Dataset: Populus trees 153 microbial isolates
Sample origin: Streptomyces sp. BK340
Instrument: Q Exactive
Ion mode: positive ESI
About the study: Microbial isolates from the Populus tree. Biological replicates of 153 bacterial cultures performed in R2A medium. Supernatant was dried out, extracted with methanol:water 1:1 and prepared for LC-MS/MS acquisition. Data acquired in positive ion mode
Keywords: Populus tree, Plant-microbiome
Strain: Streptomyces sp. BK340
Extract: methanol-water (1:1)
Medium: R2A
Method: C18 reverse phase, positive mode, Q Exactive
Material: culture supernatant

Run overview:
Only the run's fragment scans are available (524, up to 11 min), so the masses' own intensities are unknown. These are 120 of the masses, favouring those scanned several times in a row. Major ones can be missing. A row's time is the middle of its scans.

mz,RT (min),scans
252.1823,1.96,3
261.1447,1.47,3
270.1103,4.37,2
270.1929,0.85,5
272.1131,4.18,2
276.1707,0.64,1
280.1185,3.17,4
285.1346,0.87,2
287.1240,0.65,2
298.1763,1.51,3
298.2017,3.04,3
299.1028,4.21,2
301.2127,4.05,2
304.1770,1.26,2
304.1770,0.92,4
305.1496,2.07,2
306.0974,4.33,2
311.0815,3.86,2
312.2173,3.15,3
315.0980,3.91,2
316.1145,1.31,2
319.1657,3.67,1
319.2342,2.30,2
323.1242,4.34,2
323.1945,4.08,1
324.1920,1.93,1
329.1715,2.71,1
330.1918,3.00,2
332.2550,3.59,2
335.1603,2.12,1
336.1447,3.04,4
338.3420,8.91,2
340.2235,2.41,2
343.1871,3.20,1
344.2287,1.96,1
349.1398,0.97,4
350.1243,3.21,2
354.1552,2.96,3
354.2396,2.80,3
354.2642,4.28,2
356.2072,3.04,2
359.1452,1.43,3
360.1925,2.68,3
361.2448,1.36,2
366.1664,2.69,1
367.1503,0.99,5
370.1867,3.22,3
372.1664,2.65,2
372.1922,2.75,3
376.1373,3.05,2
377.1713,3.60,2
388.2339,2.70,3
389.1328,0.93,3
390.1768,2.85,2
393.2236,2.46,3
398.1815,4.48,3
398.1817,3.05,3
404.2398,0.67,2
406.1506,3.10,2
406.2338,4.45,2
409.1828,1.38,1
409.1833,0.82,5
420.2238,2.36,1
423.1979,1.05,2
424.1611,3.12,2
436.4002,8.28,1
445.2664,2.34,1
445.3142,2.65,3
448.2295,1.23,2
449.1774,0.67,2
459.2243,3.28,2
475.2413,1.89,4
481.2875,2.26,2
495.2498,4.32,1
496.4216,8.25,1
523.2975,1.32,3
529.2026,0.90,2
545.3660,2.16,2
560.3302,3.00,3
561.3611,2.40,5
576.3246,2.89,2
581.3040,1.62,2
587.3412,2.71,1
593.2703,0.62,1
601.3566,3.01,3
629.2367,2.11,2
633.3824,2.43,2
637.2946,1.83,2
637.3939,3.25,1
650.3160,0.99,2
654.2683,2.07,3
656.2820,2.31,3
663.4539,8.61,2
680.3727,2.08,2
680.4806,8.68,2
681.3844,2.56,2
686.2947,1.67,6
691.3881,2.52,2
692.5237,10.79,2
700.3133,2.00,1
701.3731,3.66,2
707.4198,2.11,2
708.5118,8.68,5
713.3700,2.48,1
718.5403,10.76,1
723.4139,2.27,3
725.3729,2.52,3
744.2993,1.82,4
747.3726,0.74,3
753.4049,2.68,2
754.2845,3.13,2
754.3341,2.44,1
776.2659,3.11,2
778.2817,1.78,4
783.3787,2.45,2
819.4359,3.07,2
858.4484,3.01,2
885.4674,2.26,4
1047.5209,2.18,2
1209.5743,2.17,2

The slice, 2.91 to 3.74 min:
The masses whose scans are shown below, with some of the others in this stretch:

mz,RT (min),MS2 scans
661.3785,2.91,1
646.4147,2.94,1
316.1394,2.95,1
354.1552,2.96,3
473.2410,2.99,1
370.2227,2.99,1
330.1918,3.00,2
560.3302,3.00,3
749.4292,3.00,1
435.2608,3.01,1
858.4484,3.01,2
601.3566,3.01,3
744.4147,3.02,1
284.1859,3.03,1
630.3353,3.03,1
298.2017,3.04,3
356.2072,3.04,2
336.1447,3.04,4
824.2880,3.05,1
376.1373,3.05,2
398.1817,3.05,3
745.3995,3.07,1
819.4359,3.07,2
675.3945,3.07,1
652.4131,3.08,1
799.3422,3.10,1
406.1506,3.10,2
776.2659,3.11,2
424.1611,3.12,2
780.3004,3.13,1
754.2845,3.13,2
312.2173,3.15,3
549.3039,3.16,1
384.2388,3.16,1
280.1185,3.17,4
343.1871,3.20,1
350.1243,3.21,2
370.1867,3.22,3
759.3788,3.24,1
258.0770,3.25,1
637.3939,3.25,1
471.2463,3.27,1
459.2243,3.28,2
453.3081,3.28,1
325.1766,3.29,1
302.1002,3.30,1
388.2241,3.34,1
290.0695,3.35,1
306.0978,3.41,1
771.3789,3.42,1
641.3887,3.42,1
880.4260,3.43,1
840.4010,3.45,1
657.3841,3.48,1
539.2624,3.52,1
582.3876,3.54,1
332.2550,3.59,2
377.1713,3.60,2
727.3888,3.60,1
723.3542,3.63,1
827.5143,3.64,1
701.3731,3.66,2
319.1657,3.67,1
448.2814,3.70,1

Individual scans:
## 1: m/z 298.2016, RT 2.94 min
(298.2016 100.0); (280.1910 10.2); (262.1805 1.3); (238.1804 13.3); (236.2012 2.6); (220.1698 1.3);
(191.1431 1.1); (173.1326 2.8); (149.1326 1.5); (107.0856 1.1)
Composition C16H28NO4+; not identified further. Estimated probability 1.00.
Annotated peaks: 107.0856 C8H11+ (loss of C8H17NO4) | 149.1326 C11H17+ (loss of C5H11NO4) | 173.1326 C13H17+ | 191.1431 C13H19O+ (loss of C3H9NO3) | 220.1698 C14H22NO+ (loss of C2H6O3) | 236.2012 C15H26NO+ (loss of CH2O3) | 238.1804 C14H24NO2+ (loss of C2H4O2) | 262.1805 C16H24NO2+ (loss of 2 H2O) | 280.1910 C16H26NO3+ (loss of H2O) | 298.2016 precursor

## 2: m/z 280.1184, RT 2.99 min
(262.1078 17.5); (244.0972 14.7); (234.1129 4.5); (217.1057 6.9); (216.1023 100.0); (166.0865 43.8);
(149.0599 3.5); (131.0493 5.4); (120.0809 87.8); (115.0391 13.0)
Likely formula C14H17NO5 ([M+H]+, ion C14H18NO5+). Estimated probability 1.00.
Annotated peaks: 115.0391 C5H7O3+ (loss of C9H11NO2) | 120.0809 C8H10N+ (loss of C6H8O5) | 131.0493 C9H7O+ (loss of C5H11NO4) | 166.0865 C9H12NO2+ (loss of C5H6O3) | 216.1023 C13H14NO2+ (loss of CH2O2 + H2O) | 234.1129 C13H16NO3+ (loss of CH2O2) | 244.0972 C14H14NO3+ (loss of 2 H2O) | 262.1078 C14H16NO4+ (loss of H2O)
Structure candidates for C14H17NO5 [M+H]+, most likely first: 5-[[(1S)-1-carboxy-2-phenylethyl]amino]-5-oxopentanoic acid, O=C(O)CCCC(=O)NC(Cc1ccccc1)C(=O)O 14% | CC(CC(=O)NC(Cc1ccccc1)C(=O)O)C(=O)O (in silico) 4% | CC(CC(=O)O)C(=O)NC(Cc1ccccc1)C(=O)O (in silico) 4% | something else 78%

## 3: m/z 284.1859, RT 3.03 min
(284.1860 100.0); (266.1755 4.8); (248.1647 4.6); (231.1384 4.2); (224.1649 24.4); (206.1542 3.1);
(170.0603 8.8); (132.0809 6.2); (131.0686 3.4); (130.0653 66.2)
Composition C15H26NO4+; not identified further. Estimated probability 0.99.
Annotated peaks: 130.0653 C9H8N+ | 132.0809 C9H10N+ | 206.1542 C13H20NO+ (loss of C2H6O3) | 224.1649 C13H22NO2+ (loss of C2H4O2) | 231.1384 C15H19O2+ (loss of 2 H2O + NH3) | 248.1647 C15H22NO2+ (loss of 2 H2O) | 266.1755 C15H24NO3+ (loss of H2O) | 284.1860 precursor

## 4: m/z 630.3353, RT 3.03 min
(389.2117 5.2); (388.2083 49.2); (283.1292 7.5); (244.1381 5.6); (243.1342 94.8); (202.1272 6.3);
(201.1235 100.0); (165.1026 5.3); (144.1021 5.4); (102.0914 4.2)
Low-mass fragments fit 165.1026 C9H13N2O+, 144.1021 C7H14NO2+.

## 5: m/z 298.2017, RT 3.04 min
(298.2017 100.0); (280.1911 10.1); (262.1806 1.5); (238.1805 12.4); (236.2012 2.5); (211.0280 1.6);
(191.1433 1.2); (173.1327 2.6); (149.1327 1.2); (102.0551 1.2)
Composition C16H28NO4+; not identified further. Estimated probability 1.00.
Annotated peaks: 102.0551 C4H8NO2+ (loss of C12H20O2) | 149.1327 C11H17+ (loss of C5H11NO4) | 173.1327 C13H17+ | 191.1433 C13H19O+ (loss of C3H9NO3) | 236.2012 C15H26NO+ (loss of CH2O3) | 238.1805 C14H24NO2+ (loss of C2H4O2) | 262.1806 C16H24NO2+ (loss of 2 H2O) | 280.1911 C16H26NO3+ (loss of H2O) | 298.2017 precursor

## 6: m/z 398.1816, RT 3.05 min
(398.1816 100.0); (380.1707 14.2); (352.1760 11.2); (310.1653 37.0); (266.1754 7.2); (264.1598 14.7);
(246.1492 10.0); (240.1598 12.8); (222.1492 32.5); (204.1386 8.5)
Composition C19H28NO8+; not identified further. Estimated probability 0.93.
Annotated peaks: 204.1386 C13H18NO+ (loss of C6H10O7) | 222.1492 C13H20NO2+ (loss of C6H8O6) | 240.1598 C13H22NO3+ (loss of C6H6O5) | 246.1492 C15H20NO2+ (loss of C4H8O6) | 264.1598 C15H22NO3+ (loss of C4H6O5) | 266.1754 C15H24NO3+ (loss of C4H4O5) | 310.1653 C16H24NO5+ (loss of C3H4O3) | 352.1760 C18H26NO6+ (loss of CH2O2) | 380.1707 C19H26NO7+ (loss of H2O) | 398.1816 precursor

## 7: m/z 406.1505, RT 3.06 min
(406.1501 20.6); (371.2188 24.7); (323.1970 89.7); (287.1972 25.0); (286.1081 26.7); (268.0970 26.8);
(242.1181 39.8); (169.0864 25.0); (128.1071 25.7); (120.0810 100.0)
Composition C20H24NO8+; not identified further. Estimated probability 0.91.
Annotated peaks: 120.0810 C8H10N+ | 128.1071 C7H14NO+ | 169.0864 C9H13O3+ | 242.1181 C15H16NO2+ (loss of C5H8O6) | 268.0970 C16H14NO3+ (loss of C4H10O5) | 286.1081 C16H16NO4+ (loss of C4H8O4) | 406.1501 precursor

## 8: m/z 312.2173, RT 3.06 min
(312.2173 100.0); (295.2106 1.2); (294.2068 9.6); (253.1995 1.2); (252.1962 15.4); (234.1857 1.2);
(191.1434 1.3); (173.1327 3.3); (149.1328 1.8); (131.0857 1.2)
Composition C17H30NO4+; not identified further. Estimated probability 0.99.
Annotated peaks: 131.0857 C10H11+ | 149.1328 C11H17+ (loss of C6H13NO4) | 191.1434 C13H19O+ (loss of C4H11NO3) | 234.1857 C15H24NO+ (loss of C2H6O3) | 252.1962 C15H26NO2+ (loss of C2H4O2) | 294.2068 C17H28NO3+ (loss of H2O) | 312.2173 precursor
Structure candidates for C17H29NO4 [M+H]+, most likely first: COCCC(=O)NCC1C=C(C)C(CC(=O)O)CC1C(C)C 11% | something else 89%

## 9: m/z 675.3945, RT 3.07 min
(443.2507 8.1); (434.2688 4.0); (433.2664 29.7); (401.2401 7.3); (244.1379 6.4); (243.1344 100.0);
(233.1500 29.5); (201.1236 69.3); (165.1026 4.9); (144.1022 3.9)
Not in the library, but it fragments like MFO-1 (CC(=O)N(O)CCCCCNC(=O)CCC(=O)N(O)CCCCCNC(=O)CCC(=O)N(O)CCCCC(=O)O) offset by +99.0684 = +C5H9NO. Formula C30H54N6O11, [M+H]+. The formula is firmer than the structure.
Annotated peaks: 144.1022 C7H14NO2+ | 165.1026 C9H13N2O+ | 243.1344 C11H19N2O4+ | 401.2401 C18H33N4O6+ | 433.2664 C19H37N4O7+

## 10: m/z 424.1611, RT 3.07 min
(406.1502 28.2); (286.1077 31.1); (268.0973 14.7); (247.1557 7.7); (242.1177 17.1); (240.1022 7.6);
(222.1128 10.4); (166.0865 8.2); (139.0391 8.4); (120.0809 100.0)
Likely formula C20H25NO9 ([M+H]+, ion C20H26NO9+). Estimated probability 0.90.
Annotated peaks: 120.0809 C8H10N+ | 139.0391 C7H7O3+ | 166.0865 C9H12NO2+ | 222.1128 C12H16NO3+ | 240.1022 C15H14NO2+ (loss of C5H12O7) | 242.1177 C15H16NO2+ (loss of C5H10O7) | 286.1077 C16H16NO4+ (loss of C4H10O5) | 406.1502 C20H24NO8+ (loss of H2O)

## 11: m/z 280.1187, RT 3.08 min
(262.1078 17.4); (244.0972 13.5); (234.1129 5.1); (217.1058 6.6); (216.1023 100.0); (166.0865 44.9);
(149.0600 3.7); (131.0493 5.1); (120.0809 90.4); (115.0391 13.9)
Likely formula C14H17NO5 ([M+H]+, ion C14H18NO5+). Estimated probability 1.00.
Annotated peaks: 115.0391 C5H7O3+ (loss of C9H11NO2) | 120.0809 C8H10N+ (loss of C6H8O5) | 131.0493 C9H7O+ (loss of C5H11NO4) | 166.0865 C9H12NO2+ (loss of C5H6O3) | 216.1023 C13H14NO2+ (loss of CH2O2 + H2O) | 234.1129 C13H16NO3+ (loss of CH2O2) | 244.0972 C14H14NO3+ (loss of 2 H2O) | 262.1078 C14H16NO4+ (loss of H2O)
Structure candidates for C14H17NO5 [M+H]+, most likely first: 5-[[(1S)-1-carboxy-2-phenylethyl]amino]-5-oxopentanoic acid, O=C(O)CCCC(=O)NC(Cc1ccccc1)C(=O)O 14% | CC(CC(=O)NC(Cc1ccccc1)C(=O)O)C(=O)O (in silico) 4% | CC(CC(=O)O)C(=O)NC(Cc1ccccc1)C(=O)O (in silico) 4% | something else 78%

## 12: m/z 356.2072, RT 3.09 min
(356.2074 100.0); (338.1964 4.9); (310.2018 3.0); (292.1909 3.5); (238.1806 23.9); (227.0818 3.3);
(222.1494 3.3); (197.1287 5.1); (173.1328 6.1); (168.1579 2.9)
Likely formula C18H29NO6 ([M+H]+, ion C18H30NO6+). Estimated probability 0.78.
Annotated peaks: 173.1328 C13H17+ (loss of C5H13NO6) | 222.1494 C13H20NO2+ (loss of C5H10O4) | 238.1806 C14H24NO2+ (loss of C4H6O4) | 292.1909 C17H26NO3+ (loss of CH2O2 + H2O) | 310.2018 C17H28NO4+ (loss of CH2O2) | 338.1964 C18H28NO5+ (loss of H2O) | 356.2074 precursor

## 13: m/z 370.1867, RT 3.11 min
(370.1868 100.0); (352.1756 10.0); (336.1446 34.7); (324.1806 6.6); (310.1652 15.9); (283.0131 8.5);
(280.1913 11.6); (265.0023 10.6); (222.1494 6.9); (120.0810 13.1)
Best ion formula, uncertain: C18H28NO7+. Estimated probability 0.82.
Annotated peaks: 120.0810 C8H10N+ | 222.1494 C13H20NO2+ (loss of C5H8O5) | 280.1913 C16H26NO3+ (loss of C2H2O4) | 310.1652 C16H24NO5+ (loss of C2H4O2) | 324.1806 C17H26NO5+ (loss of CH2O2) | 336.1446 C17H22NO6+ | 352.1756 C18H26NO6+ (loss of H2O) | 370.1868 precursor

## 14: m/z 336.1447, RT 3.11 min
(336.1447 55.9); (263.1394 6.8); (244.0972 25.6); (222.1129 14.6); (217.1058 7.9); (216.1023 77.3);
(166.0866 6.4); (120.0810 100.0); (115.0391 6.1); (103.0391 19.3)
Composition C17H22NO6+; not identified further. Estimated probability 0.97.
Annotated peaks: 103.0391 C4H7O3+ | 115.0391 C5H7O3+ | 120.0810 C8H10N+ | 166.0866 C9H12NO2+ (loss of C8H10O4) | 216.1023 C13H14NO2+ (loss of C4H8O4) | 222.1129 C12H16NO3+ (loss of C5H6O3) | 244.0972 C14H14NO3+ (loss of C3H8O3) | 336.1447 precursor

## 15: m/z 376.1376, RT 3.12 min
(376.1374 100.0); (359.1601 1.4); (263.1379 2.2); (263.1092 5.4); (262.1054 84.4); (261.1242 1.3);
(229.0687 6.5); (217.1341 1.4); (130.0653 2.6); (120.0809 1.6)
Likely formula C17H23NO7 ([M+Na]+, ion C17H23NNaO7+). Estimated probability 0.88.
Annotated peaks: 229.0687 C8H14NaO6+ (loss of C9H9NO) | 262.1054 C12H17NNaO4+ (loss of C5H6O3) | 376.1374 precursor

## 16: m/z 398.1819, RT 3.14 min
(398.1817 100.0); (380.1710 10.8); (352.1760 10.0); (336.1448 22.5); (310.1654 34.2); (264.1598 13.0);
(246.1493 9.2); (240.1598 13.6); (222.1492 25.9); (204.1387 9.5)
Composition C19H28NO8+; not identified further. Estimated probability 0.93.
Annotated peaks: 204.1387 C13H18NO+ (loss of C6H10O7) | 222.1492 C13H20NO2+ (loss of C6H8O6) | 240.1598 C13H22NO3+ (loss of C6H6O5) | 246.1493 C15H20NO2+ (loss of C4H8O6) | 264.1598 C15H22NO3+ (loss of C4H6O5) | 310.1654 C16H24NO5+ (loss of C3H4O3) | 336.1448 C17H22NO6+ (loss of C2H6O2) | 352.1760 C18H26NO6+ (loss of CH2O2) | 380.1710 C19H26NO7+ (loss of H2O) | 398.1817 precursor

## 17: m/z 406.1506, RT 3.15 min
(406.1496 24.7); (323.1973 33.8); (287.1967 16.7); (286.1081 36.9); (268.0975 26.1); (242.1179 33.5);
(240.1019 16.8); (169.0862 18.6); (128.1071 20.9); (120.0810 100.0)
Elutes with scan 10, and together they fit one molecule, C20H25NO9, as [M+H]+ there and [M+H-H2O]+ here. The ion is then C20H24NO8+.
Annotated peaks: 120.0810 C8H10N+ | 128.1071 C7H14NO+ | 169.0862 C9H13O3+ | 240.1019 C15H14NO2+ (loss of C5H10O6) | 242.1179 C15H16NO2+ (loss of C5H8O6) | 268.0975 C16H14NO3+ (loss of C4H10O5) | 286.1081 C16H16NO4+ (loss of C4H8O4) | 406.1496 precursor

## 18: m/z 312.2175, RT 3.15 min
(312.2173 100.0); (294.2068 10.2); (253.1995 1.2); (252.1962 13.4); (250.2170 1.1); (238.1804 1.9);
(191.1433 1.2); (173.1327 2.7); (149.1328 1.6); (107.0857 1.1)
Composition C17H30NO4+; not identified further. Estimated probability 0.99.
Annotated peaks: 107.0857 C8H11+ | 149.1328 C11H17+ (loss of C6H13NO4) | 191.1433 C13H19O+ (loss of C4H11NO3) | 238.1804 C14H24NO2+ (loss of C3H6O2) | 250.2170 C16H28NO+ (loss of CH2O3) | 252.1962 C15H26NO2+ (loss of C2H4O2) | 294.2068 C17H28NO3+ (loss of H2O) | 312.2173 precursor
Structure candidates for C17H29NO4 [M+H]+, most likely first: COCCC(=O)NCC1C=C(C)C(CC(=O)O)CC1C(C)C 11% | something else 89%

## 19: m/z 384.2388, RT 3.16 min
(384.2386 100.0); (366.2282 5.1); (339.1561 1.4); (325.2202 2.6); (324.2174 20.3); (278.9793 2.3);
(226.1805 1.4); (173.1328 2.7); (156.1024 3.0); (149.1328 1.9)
Best ion formula, uncertain: C20H34NO6+. Estimated probability 0.83.
Annotated peaks: 149.1328 C11H17+ | 156.1024 C8H14NO2+ | 173.1328 C13H17+ | 226.1805 C13H24NO2+ (loss of C7H10O4) | 324.2174 C18H30NO4+ (loss of C2H4O2) | 366.2282 C20H32NO5+ (loss of H2O) | 384.2386 precursor

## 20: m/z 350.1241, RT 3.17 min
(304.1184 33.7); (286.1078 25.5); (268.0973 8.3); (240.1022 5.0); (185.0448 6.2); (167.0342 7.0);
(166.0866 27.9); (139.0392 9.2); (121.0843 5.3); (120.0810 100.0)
Likely formula C17H19NO7 ([M+H]+, ion C17H20NO7+). Estimated probability 0.98. Likely class: Carboxylic acids and derivatives.
Annotated peaks: 120.0810 C8H10N+ | 139.0392 C7H7O3+ | 166.0866 C9H12NO2+ (loss of C8H8O5) | 167.0342 C8H7O4+ (loss of C9H13NO3) | 185.0448 C8H9O5+ (loss of C9H11NO2) | 240.1022 C15H14NO2+ (loss of C2H6O5) | 268.0973 C16H14NO3+ | 286.1078 C16H16NO4+ (loss of CH2O2 + H2O) | 304.1184 C16H18NO5+ (loss of CH2O2)

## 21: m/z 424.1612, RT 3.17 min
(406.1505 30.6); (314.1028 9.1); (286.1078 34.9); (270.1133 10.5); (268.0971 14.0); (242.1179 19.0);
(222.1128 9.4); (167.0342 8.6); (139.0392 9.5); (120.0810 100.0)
Likely formula C20H25NO9 ([M+H]+, ion C20H26NO9+). Estimated probability 0.90.
Annotated peaks: 120.0810 C8H10N+ | 139.0392 C7H7O3+ | 167.0342 C8H7O4+ | 222.1128 C12H16NO3+ | 242.1179 C15H16NO2+ (loss of C5H10O7) | 270.1133 C16H16NO3+ (loss of C4H10O6) | 286.1078 C16H16NO4+ (loss of C4H10O5) | 314.1028 C17H16NO5+ | 406.1505 C20H24NO8+ (loss of H2O)

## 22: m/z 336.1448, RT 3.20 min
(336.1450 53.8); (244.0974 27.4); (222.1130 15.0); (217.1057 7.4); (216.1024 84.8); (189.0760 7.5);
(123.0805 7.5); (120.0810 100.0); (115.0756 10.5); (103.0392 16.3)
Composition C17H22NO6+; not identified further. Estimated probability 0.97.
Annotated peaks: 103.0392 C4H7O3+ | 115.0756 C6H11O2+ | 120.0810 C8H10N+ | 123.0805 C8H11O+ | 189.0760 C8H13O5+ (loss of C9H9NO) | 216.1024 C13H14NO2+ (loss of C4H8O4) | 222.1130 C12H16NO3+ (loss of C5H6O3) | 244.0974 C14H14NO3+ (loss of C3H8O3) | 336.1450 precursor

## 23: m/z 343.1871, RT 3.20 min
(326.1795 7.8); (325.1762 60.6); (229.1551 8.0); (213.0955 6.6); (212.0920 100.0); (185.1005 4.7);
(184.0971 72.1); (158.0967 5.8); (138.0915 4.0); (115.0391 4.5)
Likely formula C16H26N2O6 ([M+H]+, ion C16H27N2O6+). Estimated probability 0.99.
Annotated peaks: 115.0391 C5H7O3+ | 138.0915 C8H12NO+ | 158.0967 C11H12N+ | 184.0971 C9H14NO3+ (loss of C7H13NO3) | 212.0920 C10H14NO4+ (loss of C6H13NO2) | 229.1551 C11H21N2O3+ (loss of C5H6O3) | 325.1762 C16H25N2O5+ (loss of H2O)
Structure candidates for C16H26N2O6 [M+H]+, most likely first: CCC(C)C(NC(=O)C1CCCN1C(=O)CCCC(=O)O)C(=O)O (in silico) 7% | CC(C)CC(NC(=O)C1CCCN1C(=O)CCCC(=O)O)C(=O)O (in silico) 5% | something else 88%

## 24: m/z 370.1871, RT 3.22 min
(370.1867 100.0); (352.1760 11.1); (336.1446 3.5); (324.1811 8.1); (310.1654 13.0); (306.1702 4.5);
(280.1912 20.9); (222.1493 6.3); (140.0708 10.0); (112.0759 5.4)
Likely formula C18H27NO7 ([M+H]+, ion C18H28NO7+). Estimated probability 0.70.
Annotated peaks: 112.0759 C6H10NO+ | 140.0708 C7H10NO2+ | 222.1493 C13H20NO2+ (loss of C5H8O5) | 280.1912 C16H26NO3+ (loss of C2H2O4) | 306.1702 C17H24NO4+ (loss of CH2O2 + H2O) | 310.1654 C16H24NO5+ (loss of C2H4O2) | 324.1811 C17H26NO5+ (loss of CH2O2) | 336.1446 C17H22NO6+ | 352.1760 C18H26NO6+ (loss of H2O) | 370.1867 precursor

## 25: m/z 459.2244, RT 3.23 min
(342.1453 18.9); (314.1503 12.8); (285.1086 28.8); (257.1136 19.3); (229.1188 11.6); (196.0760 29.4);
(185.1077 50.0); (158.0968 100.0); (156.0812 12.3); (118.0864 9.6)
Likely formula C23H30N4O6 ([M+H]+, ion C23H31N4O6+). Estimated probability 1.00. Likely class: Carboxylic acids and derivatives.
Annotated peaks: 118.0864 C5H12NO2+ | 156.0812 C11H10N+ | 158.0968 C11H12N+ | 185.1077 C12H13N2+ | 196.0760 C13H10NO+ | 229.1188 C10H17N2O4+ | 257.1136 C11H17N2O5+ | 285.1086 C12H17N2O6+ (loss of C11H14N2) | 314.1503 C17H20N3O3+ (loss of C6H11NO3) | 342.1453 C18H20N3O4+ (loss of C5H11NO2)

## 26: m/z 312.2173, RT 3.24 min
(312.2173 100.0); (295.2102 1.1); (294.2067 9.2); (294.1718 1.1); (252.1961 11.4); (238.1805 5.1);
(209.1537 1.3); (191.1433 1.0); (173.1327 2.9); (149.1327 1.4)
Composition C17H30NO4+; not identified further. Estimated probability 0.99.
Annotated peaks: 149.1327 C11H17+ (loss of C6H13NO4) | 191.1433 C13H19O+ (loss of C4H11NO3) | 209.1537 C13H21O2+ (loss of C4H9NO2) | 238.1805 C14H24NO2+ (loss of C3H6O2) | 252.1961 C15H26NO2+ (loss of C2H4O2) | 294.2067 C17H28NO3+ (loss of H2O) | 312.2173 precursor
Structure candidates for C17H29NO4 [M+H]+, most likely first: COCCC(=O)NCC1C=C(C)C(CC(=O)O)CC1C(C)C 11% | something else 89%

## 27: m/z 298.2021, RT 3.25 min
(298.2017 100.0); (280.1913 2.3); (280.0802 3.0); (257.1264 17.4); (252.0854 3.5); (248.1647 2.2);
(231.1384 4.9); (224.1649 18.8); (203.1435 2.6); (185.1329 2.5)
Best ion formula, uncertain: C16H28NO4+. Estimated probability 0.74.
Annotated peaks: 185.1329 C14H17+ | 203.1435 C14H19O+ | 224.1649 C13H22NO2+ (loss of C3H6O2) | 231.1384 C15H19O2+ | 248.1647 C15H22NO2+ | 280.1913 C16H26NO3+ (loss of H2O) | 298.2017 precursor
Structure candidates for C16H24O4 [M+NH4]+, most likely first: C=C1C(=O)OC2C1CCC(C)(OC)C1CCC(C)(O)C21 18% | something else 82%

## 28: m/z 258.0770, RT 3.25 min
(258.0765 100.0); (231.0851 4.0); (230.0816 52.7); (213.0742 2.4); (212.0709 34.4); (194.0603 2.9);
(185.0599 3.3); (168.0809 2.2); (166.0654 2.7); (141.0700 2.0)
Likely formula C14H11NO4 ([M+H]+, ion C14H12NO4+). Estimated probability 1.00.
Annotated peaks: 166.0654 C12H8N+ (loss of C2H4O4) | 168.0809 C12H10N+ (loss of C2H2O4) | 185.0599 C12H9O2+ (loss of C2H3NO2) | 194.0603 C13H8NO+ (loss of CH2O2 + H2O) | 212.0709 C13H10NO2+ (loss of CH2O2) | 230.0816 C13H12NO3+ (loss of CO) | 258.0765 precursor

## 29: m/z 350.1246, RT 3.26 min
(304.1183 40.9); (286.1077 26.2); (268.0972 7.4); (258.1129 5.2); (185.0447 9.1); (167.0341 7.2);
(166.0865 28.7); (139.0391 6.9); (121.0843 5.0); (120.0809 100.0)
Likely formula C17H19NO7 ([M+H]+, ion C17H20NO7+). Estimated probability 0.98.
Annotated peaks: 120.0809 C8H10N+ | 139.0391 C7H7O3+ | 166.0865 C9H12NO2+ (loss of C8H8O5) | 167.0341 C8H7O4+ (loss of C9H13NO3) | 185.0447 C8H9O5+ (loss of C9H11NO2) | 258.1129 C15H16NO3+ (loss of C2H4O4) | 268.0972 C16H14NO3+ | 286.1077 C16H16NO4+ (loss of CH2O2 + H2O) | 304.1183 C16H18NO5+ (loss of CH2O2)

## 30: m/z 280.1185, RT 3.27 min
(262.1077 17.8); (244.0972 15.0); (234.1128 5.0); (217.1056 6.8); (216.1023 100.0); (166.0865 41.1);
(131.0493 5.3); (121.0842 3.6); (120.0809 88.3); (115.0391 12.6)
Composition C14H18NO5+; not identified further. Estimated probability 1.00. Likely class: Carboxylic acids and derivatives.
Annotated peaks: 115.0391 C5H7O3+ (loss of C9H11NO2) | 120.0809 C8H10N+ (loss of C6H8O5) | 131.0493 C9H7O+ (loss of C5H11NO4) | 166.0865 C9H12NO2+ (loss of C5H6O3) | 216.1023 C13H14NO2+ (loss of CH2O2 + H2O) | 234.1128 C13H16NO3+ (loss of CH2O2) | 244.0972 C14H14NO3+ (loss of 2 H2O) | 262.1077 C14H16NO4+ (loss of H2O)

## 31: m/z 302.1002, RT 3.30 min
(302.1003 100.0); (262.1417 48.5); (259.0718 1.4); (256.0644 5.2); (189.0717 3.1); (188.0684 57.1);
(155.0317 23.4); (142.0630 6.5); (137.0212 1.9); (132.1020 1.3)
Likely formula C14H17NO5 ([M+Na]+, ion C14H17NNaO5+). Estimated probability 0.94.
Annotated peaks: 142.0630 C8H9NNa+ (loss of C6H8O5) | 155.0317 C5H8NaO4+ (loss of C9H9NO) | 188.0684 C9H11NNaO2+ (loss of C5H6O3) | 302.1003 precursor
Structure candidates for C14H17NO5 [M+Na]+, most likely first: 5-[[(1S)-1-carboxy-2-phenylethyl]amino]-5-oxopentanoic acid, O=C(O)CCCC(=O)NC(Cc1ccccc1)C(=O)O 17% | something else 83%

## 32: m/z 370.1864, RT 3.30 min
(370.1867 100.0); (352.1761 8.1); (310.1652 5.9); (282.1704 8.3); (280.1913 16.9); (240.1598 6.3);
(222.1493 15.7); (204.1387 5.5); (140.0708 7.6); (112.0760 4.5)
Likely formula C18H27NO7 ([M+H]+, ion C18H28NO7+). Estimated probability 0.91.
Annotated peaks: 112.0760 C6H10NO+ | 140.0708 C7H10NO2+ | 204.1387 C13H18NO+ (loss of C5H10O6) | 222.1493 C13H20NO2+ (loss of C5H8O5) | 240.1598 C13H22NO3+ (loss of C5H6O4) | 280.1913 C16H26NO3+ (loss of C2H2O4) | 282.1704 C15H24NO4+ (loss of C3H4O3) | 310.1652 C16H24NO5+ (loss of C2H4O2) | 352.1761 C18H26NO6+ (loss of H2O) | 370.1867 precursor

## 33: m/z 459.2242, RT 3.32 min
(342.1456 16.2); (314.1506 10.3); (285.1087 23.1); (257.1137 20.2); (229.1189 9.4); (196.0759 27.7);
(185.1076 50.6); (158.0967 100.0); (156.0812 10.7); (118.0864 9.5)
Likely formula C23H30N4O6 ([M+H]+, ion C23H31N4O6+). Estimated probability 1.00.
Annotated peaks: 118.0864 C5H12NO2+ | 156.0812 C11H10N+ | 158.0967 C11H12N+ | 185.1076 C12H13N2+ | 196.0759 C13H10NO+ | 229.1189 C10H17N2O4+ | 257.1137 C11H17N2O5+ | 285.1087 C12H17N2O6+ (loss of C11H14N2) | 314.1506 C17H20N3O3+ (loss of C6H11NO3) | 342.1456 C18H20N3O4+ (loss of C5H11NO2)

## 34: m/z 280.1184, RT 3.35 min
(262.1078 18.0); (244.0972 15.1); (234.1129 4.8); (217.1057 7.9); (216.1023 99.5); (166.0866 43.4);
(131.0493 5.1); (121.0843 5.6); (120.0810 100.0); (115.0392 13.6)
Composition C14H18NO5+; not identified further. Estimated probability 1.00.
Annotated peaks: 115.0392 C5H7O3+ (loss of C9H11NO2) | 120.0810 C8H10N+ (loss of C6H8O5) | 131.0493 C9H7O+ (loss of C5H11NO4) | 166.0866 C9H12NO2+ (loss of C5H6O3) | 216.1023 C13H14NO2+ (loss of CH2O2 + H2O) | 234.1129 C13H16NO3+ (loss of CH2O2) | 244.0972 C14H14NO3+ (loss of 2 H2O) | 262.1078 C14H16NO4+ (loss of H2O)

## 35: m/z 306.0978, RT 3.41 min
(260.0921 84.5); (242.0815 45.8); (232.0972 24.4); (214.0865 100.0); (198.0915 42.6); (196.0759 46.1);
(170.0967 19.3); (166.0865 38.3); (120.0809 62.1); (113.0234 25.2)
Likely formula C15H15NO6 ([M+H]+, ion C15H16NO6+). Estimated probability 0.92. Likely class: Carboxylic acids and derivatives.
Annotated peaks: 113.0234 C5H5O3+ (loss of C10H11NO3) | 120.0809 C8H10N+ (loss of C7H6O6) | 166.0865 C9H12NO2+ (loss of C6H4O4) | 170.0967 C12H12N+ (loss of C3H4O6) | 196.0759 C13H10NO+ (loss of C2H6O5) | 198.0915 C13H12NO+ (loss of C2H4O5) | 214.0865 C13H12NO2+ (loss of C2H4O4) | 232.0972 C13H14NO3+ (loss of C2H2O3) | 242.0815 C14H12NO3+ (loss of CH2O2 + H2O) | 260.0921 C14H14NO4+ (loss of CH2O2)

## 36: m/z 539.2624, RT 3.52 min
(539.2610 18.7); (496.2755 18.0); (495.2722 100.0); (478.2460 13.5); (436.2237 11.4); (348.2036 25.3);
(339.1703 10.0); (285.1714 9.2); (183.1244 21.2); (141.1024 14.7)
Likely formula C27H34N6O6 ([M+H]+, ion C27H35N6O6+). Estimated probability 0.95.
Annotated peaks: 141.1024 C7H13N2O+ | 183.1244 C8H15N4O+ | 285.1714 C16H21N4O+ | 339.1703 C20H23N2O3+ | 348.2036 C17H26N5O3+ (loss of C10H9NO3) | 436.2237 C25H30N3O4+ (loss of C2H5N3O2) | 478.2460 C26H32N5O4+ (loss of CH3NO2) | 495.2722 C26H35N6O4+ (loss of CO2) | 539.2610 precursor

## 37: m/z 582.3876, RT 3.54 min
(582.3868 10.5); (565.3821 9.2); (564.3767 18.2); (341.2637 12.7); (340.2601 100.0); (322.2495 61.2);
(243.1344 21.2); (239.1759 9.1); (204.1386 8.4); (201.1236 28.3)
Best ion formula, uncertain: C29H52N5O7+. Estimated probability 0.58.
Annotated peaks: 204.1386 C13H18NO+ | 239.1759 C13H23N2O2+ | 243.1344 C11H19N2O4+ | 322.2495 C18H32N3O2+ | 340.2601 C18H34N3O3+ | 564.3767 C29H50N5O6+ (loss of H2O) | 582.3868 precursor

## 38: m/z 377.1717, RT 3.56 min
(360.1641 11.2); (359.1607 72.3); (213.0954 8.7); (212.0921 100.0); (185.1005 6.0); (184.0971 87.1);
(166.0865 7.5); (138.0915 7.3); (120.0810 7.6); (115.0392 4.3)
Likely formula C19H24N2O6 ([M+H]+, ion C19H25N2O6+). Estimated probability 1.00. Likely class: Carboxylic acids and derivatives.
Annotated peaks: 115.0392 C5H7O3+ | 120.0810 C8H10N+ | 138.0915 C8H12NO+ | 166.0865 C9H12NO2+ | 184.0971 C9H14NO3+ (loss of C10H11NO3) | 212.0921 C10H14NO4+ (loss of C9H11NO2) | 359.1607 C19H23N2O5+ (loss of H2O)
Structure candidates for C19H24N2O6 [M+H]+, most likely first: O=C(O)CCCC(=O)N1CCCC1C(=O)NC(Cc1ccccc1)C(=O)O (in silico) 16% | something else 84%

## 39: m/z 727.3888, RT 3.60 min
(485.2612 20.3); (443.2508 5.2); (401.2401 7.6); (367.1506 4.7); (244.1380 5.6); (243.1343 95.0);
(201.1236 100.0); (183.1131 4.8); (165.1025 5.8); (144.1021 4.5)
Best ion formula, uncertain: C33H55N6O12+. Estimated probability 0.51.
Annotated peaks: 144.1021 C7H14NO2+ | 165.1025 C9H13N2O+ | 183.1131 C9H15N2O2+ | 243.1343 C11H19N2O4+

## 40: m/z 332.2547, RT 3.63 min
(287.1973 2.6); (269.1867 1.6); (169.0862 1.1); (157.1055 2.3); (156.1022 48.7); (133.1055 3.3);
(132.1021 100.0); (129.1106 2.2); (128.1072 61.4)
Likely formula C16H30N2O4 ([M+NH4]+, ion C16H34N3O4+). Estimated probability 0.78.
Annotated peaks: 128.1072 C7H14NO+ | 132.1021 C6H14NO2+ | 156.1022 C8H14NO2+ (loss of C8H20N2O2)

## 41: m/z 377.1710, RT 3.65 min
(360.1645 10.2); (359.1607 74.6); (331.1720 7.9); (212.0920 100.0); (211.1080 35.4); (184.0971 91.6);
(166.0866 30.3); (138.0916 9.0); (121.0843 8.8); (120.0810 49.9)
Likely formula C19H24N2O6 ([M+H]+, ion C19H25N2O6+). Estimated probability 0.96. Likely class: Carboxylic acids and derivatives.
Annotated peaks: 120.0810 C8H10N+ | 138.0916 C8H12NO+ | 166.0866 C9H12NO2+ | 184.0971 C9H14NO3+ (loss of C10H11NO3) | 211.1080 C10H15N2O3+ (loss of C9H10O3) | 212.0920 C10H14NO4+ (loss of C9H11NO2) | 359.1607 C19H23N2O5+ (loss of H2O)
Structure candidates for C19H24N2O6 [M+H]+, most likely first: O=C(O)CCCC(=O)N1CCCC1C(=O)NC(Cc1ccccc1)C(=O)O (in silico) 16% | something else 84%

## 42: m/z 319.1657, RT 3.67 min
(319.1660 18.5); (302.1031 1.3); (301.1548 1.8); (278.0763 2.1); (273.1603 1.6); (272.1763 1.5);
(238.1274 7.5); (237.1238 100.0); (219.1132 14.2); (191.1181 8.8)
Likely formula C17H22N2O4 ([M+H]+, ion C17H23N2O4+). Estimated probability 0.72.
Annotated peaks: 191.1181 C11H15N2O+ (loss of C6H8O3) | 219.1132 C12H15N2O2+ (loss of C5H8O2) | 237.1238 C12H17N2O3+ (loss of C5H6O) | 319.1660 precursor

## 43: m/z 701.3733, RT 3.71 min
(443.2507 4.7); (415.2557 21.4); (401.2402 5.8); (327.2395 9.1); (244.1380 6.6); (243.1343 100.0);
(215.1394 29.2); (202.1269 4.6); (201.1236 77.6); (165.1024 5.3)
Low-mass fragments fit 165.1024 C9H13N2O+. Formula candidates: C35H48F3N8O4+, score 0.10.

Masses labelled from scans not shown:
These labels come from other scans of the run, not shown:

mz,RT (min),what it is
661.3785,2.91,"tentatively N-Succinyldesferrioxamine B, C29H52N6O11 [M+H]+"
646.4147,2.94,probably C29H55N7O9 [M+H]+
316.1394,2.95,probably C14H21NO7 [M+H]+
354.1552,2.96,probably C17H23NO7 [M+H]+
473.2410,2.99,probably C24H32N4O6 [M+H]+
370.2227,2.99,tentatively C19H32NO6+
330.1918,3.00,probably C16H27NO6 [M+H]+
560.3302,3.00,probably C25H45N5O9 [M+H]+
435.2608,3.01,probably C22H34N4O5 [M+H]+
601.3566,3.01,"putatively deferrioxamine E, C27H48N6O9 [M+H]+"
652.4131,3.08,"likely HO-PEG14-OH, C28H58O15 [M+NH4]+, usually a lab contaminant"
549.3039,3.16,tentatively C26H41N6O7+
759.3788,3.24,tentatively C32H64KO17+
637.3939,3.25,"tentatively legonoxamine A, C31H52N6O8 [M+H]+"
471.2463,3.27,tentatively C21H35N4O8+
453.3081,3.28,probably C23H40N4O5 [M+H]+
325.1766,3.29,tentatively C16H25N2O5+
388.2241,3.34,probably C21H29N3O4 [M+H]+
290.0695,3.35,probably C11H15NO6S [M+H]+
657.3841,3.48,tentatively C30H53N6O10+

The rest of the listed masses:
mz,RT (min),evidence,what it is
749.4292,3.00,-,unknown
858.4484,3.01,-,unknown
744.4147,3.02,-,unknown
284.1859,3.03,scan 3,C15H26NO4+
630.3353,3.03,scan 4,unknown
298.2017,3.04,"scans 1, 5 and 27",C16H28NO4+
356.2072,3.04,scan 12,probably C18H29NO6 [M+H]+
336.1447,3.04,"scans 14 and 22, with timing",probably [M+H-H2O]+ of the molecule that gives 354.1552 (C17H23NO7)
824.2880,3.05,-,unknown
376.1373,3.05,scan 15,probably C17H23NO7 [M+Na]+
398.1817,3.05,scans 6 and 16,C19H28NO8+
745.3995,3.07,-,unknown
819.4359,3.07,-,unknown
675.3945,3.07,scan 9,probably C30H54N6O11 [M+H]+
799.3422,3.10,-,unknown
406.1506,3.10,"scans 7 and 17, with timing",probably [M+H-H2O]+ of the molecule that gives 424.1611 (C20H25NO9)
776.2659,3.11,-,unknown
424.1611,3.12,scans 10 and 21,probably C20H25NO9 [M+H]+
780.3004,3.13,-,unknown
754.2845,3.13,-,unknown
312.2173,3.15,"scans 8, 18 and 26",C17H30NO4+
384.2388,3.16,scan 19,tentatively C20H34NO6+
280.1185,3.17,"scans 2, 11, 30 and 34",probably C14H17NO5 [M+H]+
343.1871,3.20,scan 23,probably C16H26N2O6 [M+H]+
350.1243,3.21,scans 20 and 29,probably C17H19NO7 [M+H]+
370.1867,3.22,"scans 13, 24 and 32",probably C18H27NO7 [M+H]+
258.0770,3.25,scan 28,probably C14H11NO4 [M+H]+
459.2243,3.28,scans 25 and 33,probably C23H30N4O6 [M+H]+
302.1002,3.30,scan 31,probably C14H17NO5 [M+Na]+
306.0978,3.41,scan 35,probably C15H15NO6 [M+H]+
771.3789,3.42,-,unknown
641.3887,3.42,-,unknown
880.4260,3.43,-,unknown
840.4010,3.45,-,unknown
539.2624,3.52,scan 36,probably C27H34N6O6 [M+H]+
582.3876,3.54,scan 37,tentatively C29H52N5O7+
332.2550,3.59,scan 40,probably C16H30N2O4 [M+NH4]+
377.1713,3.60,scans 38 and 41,probably C19H24N2O6 [M+H]+
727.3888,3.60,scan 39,tentatively C33H55N6O12+
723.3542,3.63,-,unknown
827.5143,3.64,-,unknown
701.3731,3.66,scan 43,unknown
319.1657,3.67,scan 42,probably C17H22N2O4 [M+H]+
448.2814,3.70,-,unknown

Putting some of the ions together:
- At 2.96 min, 2 masses probably come from one molecule, C17H23NO7: 354.1552 [M+H]+ and 336.1447 [M+H-H2O]+.
- At 3.12 min, 2 masses probably come from one molecule, C20H25NO9: 424.1611 [M+H]+ and 406.1506 [M+H-H2O]+.